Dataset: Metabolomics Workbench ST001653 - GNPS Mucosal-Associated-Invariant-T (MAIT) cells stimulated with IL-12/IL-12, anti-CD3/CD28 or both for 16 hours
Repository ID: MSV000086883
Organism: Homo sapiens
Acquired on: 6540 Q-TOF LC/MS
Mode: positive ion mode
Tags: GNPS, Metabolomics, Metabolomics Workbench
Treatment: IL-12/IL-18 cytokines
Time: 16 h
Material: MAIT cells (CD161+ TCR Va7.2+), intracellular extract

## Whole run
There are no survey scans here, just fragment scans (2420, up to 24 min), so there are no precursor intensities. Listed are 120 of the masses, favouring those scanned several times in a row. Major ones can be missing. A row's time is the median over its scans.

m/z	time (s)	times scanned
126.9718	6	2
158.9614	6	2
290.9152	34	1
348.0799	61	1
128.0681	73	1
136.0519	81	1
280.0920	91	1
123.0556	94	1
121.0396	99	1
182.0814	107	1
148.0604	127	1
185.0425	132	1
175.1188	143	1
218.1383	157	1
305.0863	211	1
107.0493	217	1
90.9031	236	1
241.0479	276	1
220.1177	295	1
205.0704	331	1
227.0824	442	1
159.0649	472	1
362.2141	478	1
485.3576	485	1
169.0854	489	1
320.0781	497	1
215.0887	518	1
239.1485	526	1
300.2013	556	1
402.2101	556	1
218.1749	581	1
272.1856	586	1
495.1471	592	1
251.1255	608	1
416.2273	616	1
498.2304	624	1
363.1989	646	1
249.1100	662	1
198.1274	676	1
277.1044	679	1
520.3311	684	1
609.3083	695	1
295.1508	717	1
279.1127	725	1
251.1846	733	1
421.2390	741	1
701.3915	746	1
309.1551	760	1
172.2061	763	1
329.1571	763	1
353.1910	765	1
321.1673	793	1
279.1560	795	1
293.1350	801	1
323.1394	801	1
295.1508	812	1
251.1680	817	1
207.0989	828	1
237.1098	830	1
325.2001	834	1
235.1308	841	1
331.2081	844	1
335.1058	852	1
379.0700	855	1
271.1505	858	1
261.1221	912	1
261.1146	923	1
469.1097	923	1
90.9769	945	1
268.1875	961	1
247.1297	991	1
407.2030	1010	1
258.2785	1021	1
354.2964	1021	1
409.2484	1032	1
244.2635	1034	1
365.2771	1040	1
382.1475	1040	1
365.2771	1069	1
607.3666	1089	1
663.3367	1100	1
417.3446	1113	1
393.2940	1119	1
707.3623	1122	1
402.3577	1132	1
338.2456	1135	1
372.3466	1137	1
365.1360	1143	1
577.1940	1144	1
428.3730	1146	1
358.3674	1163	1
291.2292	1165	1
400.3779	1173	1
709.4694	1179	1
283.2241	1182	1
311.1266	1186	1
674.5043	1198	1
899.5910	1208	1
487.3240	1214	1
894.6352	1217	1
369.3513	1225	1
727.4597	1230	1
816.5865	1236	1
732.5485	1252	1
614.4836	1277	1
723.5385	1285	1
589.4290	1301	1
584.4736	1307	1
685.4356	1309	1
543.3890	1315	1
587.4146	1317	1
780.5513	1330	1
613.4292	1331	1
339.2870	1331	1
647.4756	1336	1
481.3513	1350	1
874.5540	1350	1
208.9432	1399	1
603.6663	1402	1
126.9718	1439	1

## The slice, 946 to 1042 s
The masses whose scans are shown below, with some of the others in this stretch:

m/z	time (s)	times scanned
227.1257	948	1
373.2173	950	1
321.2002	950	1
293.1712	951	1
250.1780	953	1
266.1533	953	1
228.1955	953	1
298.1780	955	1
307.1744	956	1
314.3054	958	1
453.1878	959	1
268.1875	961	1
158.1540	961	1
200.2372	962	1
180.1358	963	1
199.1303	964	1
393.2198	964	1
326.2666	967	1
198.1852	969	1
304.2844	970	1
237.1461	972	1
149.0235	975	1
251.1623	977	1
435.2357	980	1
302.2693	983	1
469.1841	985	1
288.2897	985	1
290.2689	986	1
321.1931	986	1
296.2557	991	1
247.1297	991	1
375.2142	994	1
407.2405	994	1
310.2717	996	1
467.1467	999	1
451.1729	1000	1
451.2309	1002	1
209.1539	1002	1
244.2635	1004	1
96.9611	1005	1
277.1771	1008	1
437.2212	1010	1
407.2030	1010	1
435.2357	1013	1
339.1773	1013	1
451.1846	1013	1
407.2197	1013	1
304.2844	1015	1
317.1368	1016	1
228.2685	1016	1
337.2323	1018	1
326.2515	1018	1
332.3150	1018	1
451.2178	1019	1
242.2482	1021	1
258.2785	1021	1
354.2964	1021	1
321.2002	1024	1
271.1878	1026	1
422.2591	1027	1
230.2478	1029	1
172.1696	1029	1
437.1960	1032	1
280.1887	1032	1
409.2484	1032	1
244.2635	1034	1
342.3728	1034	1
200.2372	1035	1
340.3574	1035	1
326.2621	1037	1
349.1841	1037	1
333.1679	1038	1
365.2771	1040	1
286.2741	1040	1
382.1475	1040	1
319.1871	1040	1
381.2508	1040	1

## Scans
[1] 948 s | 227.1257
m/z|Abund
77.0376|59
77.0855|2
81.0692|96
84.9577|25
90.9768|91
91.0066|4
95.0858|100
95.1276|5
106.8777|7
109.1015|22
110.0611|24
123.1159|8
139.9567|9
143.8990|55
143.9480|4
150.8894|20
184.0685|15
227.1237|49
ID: Mass differences fit C6H10O4 to 81.0692.

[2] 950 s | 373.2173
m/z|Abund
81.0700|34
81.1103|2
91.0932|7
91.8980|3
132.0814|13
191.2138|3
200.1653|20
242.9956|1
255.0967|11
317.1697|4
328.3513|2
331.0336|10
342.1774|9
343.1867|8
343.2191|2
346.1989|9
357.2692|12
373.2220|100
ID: No confident match or formula.

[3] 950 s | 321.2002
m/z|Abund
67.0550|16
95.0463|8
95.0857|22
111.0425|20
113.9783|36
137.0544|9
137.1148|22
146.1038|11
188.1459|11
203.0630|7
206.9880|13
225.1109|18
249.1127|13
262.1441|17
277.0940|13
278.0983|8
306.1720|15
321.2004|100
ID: Not annotated.

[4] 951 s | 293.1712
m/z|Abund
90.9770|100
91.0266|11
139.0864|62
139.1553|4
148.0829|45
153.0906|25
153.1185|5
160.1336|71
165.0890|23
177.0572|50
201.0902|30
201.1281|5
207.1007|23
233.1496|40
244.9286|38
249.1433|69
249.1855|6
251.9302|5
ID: Mass differences fit C2H4O2 to 233.1496.

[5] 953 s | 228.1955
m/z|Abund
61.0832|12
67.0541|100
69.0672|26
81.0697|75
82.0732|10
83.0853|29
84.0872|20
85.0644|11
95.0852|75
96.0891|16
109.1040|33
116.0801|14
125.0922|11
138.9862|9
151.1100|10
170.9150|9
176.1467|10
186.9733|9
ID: Composition C13H26NO2+; not identified further.
Fragment ions:
  95.0852: C7H11+
  85.0644: C5H9O+
  83.0853: C6H11+
  81.0697: C6H9+
  67.0541: C5H7+

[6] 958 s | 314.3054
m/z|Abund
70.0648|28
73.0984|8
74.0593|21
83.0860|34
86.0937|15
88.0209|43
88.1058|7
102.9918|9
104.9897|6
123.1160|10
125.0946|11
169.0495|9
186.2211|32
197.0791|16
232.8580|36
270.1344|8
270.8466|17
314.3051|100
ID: Ion formula probably C19H40NO2+.

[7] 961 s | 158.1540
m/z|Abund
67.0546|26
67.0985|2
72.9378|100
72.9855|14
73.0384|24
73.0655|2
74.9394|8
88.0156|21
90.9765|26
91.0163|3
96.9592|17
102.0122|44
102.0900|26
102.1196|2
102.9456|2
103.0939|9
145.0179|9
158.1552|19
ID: Ion formula probably C9H20NO+. A better scan would help confirm this. Some main peaks are unassigned, so the spectrum may be mixed.

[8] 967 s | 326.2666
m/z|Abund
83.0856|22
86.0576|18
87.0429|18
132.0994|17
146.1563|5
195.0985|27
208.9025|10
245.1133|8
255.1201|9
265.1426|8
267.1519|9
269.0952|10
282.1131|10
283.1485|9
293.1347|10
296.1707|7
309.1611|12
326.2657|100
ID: Composition C17H37NNaO3+; not identified further. Another ion of the same compound would help confirm this.

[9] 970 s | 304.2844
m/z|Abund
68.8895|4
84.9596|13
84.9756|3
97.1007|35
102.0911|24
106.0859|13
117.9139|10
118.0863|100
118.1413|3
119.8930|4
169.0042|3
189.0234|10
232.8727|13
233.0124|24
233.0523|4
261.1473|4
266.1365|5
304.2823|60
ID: Candidate ion formulas, none certain: C17H38NO3+ 0.48.

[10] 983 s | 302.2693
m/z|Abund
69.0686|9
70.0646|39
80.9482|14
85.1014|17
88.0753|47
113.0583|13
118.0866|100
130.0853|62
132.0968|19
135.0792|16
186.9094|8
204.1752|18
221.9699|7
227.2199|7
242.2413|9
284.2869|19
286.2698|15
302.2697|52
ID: C17H36NO3+; most likely C17H35NO3 as [M+H]+. No structure assigned.
Fragment ions:
  302.2697: C17H36NO3+ (precursor)
  204.1752: C14H22N+
  130.0853: C6H12NO2+
  118.0866: C5H12NO2+
  88.0753: C4H10NO+
  85.1014: C6H13+
  70.0646: C4H8N+

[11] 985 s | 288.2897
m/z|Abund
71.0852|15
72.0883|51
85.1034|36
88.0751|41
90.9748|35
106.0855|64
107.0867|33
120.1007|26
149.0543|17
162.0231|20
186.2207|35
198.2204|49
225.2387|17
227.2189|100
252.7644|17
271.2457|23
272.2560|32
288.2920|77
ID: Not annotated.

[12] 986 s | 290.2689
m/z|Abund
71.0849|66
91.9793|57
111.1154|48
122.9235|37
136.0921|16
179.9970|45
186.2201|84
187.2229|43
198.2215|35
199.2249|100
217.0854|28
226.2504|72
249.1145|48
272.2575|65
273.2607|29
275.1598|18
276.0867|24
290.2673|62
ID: Ion formula probably C16H36NO3+.

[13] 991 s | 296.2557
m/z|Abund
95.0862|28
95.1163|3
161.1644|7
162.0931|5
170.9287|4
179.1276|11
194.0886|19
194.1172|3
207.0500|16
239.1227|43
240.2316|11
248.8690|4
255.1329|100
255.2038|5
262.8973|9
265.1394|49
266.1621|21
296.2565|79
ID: Composition C16H35NNaO2+; not identified further. Another ion of the same compound would help confirm this. Some main peaks are unassigned, so the spectrum may be mixed.

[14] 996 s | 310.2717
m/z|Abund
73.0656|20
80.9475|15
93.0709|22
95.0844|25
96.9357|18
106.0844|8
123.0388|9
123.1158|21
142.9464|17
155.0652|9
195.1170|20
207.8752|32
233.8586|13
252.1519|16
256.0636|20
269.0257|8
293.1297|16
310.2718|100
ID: Composition C17H37NNaO2+; not identified further. Another ion of the same compound would help confirm this.

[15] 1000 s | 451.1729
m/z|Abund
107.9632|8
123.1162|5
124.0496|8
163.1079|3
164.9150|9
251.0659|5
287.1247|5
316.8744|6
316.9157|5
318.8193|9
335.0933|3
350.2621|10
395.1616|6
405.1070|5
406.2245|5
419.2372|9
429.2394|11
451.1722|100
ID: Unassigned.

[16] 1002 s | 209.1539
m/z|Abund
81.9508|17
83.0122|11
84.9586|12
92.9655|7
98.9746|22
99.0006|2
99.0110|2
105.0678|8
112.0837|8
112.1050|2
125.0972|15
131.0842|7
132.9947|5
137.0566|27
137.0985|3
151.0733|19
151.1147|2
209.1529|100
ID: Ion formula probably C13H21O2+. A better scan would help confirm this.

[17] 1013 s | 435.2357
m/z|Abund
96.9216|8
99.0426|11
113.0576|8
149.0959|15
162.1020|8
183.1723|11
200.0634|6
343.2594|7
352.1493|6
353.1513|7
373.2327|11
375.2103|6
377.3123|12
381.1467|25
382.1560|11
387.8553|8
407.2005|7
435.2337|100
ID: Not annotated.

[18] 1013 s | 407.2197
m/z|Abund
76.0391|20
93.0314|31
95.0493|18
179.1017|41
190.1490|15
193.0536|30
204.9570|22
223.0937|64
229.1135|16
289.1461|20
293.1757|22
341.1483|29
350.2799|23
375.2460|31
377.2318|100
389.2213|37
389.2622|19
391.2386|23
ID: No confident match or formula.

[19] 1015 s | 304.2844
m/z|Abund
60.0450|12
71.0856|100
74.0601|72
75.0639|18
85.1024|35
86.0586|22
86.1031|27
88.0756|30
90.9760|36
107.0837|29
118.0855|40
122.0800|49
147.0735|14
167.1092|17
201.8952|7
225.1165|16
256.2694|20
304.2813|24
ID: Ion formula probably C17H38NO3+.

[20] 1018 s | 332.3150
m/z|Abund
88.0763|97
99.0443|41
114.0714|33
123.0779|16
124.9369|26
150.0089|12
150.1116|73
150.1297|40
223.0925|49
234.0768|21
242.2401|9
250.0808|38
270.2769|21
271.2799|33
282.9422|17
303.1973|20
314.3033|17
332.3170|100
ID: Ion formula probably C19H42NO3+.

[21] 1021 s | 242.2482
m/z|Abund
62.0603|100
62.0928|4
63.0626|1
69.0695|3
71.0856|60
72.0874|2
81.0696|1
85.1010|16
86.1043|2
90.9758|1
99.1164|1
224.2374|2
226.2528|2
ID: Composition C15H32NO+; not identified further.
Chance of each structure for C15H31NO [M+H]+:
  2-(tridec-1-enylamino)ethanol, CCCCCCCCCCCC=CNCCO, p=13%
  none of these, p=87%
Fragment ions:
  85.1010: C6H13+
  71.0856: C5H11+
  62.0603: C2H8NO+

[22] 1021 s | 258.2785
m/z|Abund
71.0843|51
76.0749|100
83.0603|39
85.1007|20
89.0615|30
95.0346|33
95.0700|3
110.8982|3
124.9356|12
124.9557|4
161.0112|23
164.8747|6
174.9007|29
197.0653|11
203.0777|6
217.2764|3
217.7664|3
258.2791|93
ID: Ion formula probably C16H36NO+.

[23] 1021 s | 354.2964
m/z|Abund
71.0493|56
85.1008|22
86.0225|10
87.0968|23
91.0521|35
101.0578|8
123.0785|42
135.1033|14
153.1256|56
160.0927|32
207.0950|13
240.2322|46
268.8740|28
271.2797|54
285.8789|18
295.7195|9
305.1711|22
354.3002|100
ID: Unknown.

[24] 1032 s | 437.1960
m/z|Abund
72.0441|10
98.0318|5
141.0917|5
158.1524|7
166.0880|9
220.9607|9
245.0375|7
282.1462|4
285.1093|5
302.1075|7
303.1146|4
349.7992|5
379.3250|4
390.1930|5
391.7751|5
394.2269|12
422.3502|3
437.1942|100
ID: Not annotated.

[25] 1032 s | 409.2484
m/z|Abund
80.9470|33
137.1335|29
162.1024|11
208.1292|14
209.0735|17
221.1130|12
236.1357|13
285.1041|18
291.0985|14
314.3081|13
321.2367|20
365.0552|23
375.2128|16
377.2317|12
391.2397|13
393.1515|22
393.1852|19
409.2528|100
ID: Mass differences fit H2O to 391.2397.

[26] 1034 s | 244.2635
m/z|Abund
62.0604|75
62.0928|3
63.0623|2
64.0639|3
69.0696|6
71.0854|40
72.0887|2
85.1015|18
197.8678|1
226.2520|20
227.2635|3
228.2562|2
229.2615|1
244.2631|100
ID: C15H34NO+; most likely C15H33NO as [M+H]+. No structure assigned.
Chance of each structure for C15H33NO [M+H]+:
  2-(tridecan-2-ylamino)ethanol, CCCCCCCCCCCC(C)NCCO, p=14%
  none of these, p=86%
Fragment ions:
  244.2631: C15H34NO+ (precursor)
  226.2520: C15H32N+
  85.1015: C6H13+
  71.0854: C5H11+
  69.0696: C5H9+
  62.0604: C2H8NO+

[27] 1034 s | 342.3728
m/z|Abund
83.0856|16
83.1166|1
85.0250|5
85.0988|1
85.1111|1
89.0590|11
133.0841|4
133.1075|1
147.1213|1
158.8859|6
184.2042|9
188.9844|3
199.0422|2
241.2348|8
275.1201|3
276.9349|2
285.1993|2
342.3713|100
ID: Ion formula probably C22H48NO+. A better scan would help confirm this.

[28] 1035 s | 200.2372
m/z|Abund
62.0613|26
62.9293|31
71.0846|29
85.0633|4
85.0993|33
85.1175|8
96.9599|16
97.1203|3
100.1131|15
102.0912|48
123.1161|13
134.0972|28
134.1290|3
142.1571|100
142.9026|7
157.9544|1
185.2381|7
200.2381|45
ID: Ion formula probably C13H30N+. Some main peaks are unassigned, so the spectrum may be mixed.

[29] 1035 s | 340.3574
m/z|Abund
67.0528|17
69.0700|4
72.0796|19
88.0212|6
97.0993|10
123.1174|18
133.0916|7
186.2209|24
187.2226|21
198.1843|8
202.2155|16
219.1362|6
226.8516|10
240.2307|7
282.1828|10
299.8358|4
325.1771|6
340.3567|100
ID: Ion formula probably C22H46NO+.

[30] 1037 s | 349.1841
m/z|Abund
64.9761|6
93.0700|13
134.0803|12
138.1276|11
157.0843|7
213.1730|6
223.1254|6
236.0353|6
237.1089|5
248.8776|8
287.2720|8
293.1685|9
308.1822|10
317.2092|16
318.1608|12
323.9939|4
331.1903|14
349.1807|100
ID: No confident match or formula.

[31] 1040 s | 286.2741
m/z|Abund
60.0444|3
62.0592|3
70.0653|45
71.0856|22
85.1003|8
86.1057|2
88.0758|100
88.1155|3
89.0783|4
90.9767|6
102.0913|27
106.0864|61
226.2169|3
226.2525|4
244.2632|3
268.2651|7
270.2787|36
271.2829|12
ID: Composition C17H36NO2+; not identified further.
Fragment ions:
  85.1003: C6H13+
  71.0856: C5H11+

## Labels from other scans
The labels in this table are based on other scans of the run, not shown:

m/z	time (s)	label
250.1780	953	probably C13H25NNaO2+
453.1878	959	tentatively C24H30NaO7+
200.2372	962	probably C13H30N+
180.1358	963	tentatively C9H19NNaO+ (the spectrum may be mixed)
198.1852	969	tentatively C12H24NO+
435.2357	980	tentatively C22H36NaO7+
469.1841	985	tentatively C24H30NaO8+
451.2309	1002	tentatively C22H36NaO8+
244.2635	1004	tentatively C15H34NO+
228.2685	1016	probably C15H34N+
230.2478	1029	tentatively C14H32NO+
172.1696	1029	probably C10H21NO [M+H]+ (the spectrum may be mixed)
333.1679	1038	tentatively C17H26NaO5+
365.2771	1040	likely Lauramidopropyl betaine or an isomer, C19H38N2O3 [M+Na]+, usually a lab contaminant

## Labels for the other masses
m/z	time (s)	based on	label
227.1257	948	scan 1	no label
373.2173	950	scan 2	no label
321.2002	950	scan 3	no label
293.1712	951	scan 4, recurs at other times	no label (perhaps background, or a peak's tail)
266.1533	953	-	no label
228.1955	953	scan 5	C13H26NO2+
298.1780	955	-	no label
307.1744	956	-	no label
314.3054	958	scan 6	tentatively C19H40NO2+
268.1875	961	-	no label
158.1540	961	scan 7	tentatively C9H20NO+ (the spectrum may be mixed)
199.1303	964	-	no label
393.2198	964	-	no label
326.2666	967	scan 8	probably C17H37NNaO3+
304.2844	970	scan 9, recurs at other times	no label (perhaps background, or a peak's tail)
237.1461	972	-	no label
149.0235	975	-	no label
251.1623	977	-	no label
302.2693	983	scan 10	probably C17H35NO3 [M+H]+
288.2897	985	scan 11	no label
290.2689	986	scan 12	tentatively C16H36NO3+
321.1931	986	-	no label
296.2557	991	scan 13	probably C16H35NNaO2+ (the spectrum may be mixed)
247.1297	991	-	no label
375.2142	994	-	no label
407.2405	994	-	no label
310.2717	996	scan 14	probably C17H37NNaO2+
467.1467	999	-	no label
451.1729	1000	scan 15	no label
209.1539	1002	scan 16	tentatively C13H21O2+
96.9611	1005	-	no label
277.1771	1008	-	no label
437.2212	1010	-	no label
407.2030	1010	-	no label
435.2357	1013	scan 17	no label
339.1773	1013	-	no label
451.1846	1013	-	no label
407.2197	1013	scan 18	no label
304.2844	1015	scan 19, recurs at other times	tentatively C17H38NO3+ (perhaps background, or a peak's tail)
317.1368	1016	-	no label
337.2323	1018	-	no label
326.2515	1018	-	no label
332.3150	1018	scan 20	tentatively C19H42NO3+
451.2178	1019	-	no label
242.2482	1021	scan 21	C15H32NO+
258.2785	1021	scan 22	tentatively C16H36NO+
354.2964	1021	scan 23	no label
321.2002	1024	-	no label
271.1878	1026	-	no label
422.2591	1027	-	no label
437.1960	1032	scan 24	no label
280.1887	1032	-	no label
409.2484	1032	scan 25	no label
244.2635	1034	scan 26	probably C15H33NO [M+H]+
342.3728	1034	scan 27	tentatively C22H48NO+
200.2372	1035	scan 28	tentatively C13H30N+ (the spectrum may be mixed)
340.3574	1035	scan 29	tentatively C22H46NO+
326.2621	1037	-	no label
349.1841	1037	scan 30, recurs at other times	no label (perhaps background, or a peak's tail)
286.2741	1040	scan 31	C17H36NO2+
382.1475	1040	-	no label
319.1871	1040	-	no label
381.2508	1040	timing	probably [M+K]+ of the molecule that gives 365.2771 (likely Lauramidopropyl betaine or an isomer), usually a lab contaminant

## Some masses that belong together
- At 1040 s, 2 masses probably come from one molecule, likely Lauramidopropyl betaine or an isomer (C19H38N2O3), usually a lab contaminant: 365.2771 [M+Na]+ and 381.2508 [M+K]+.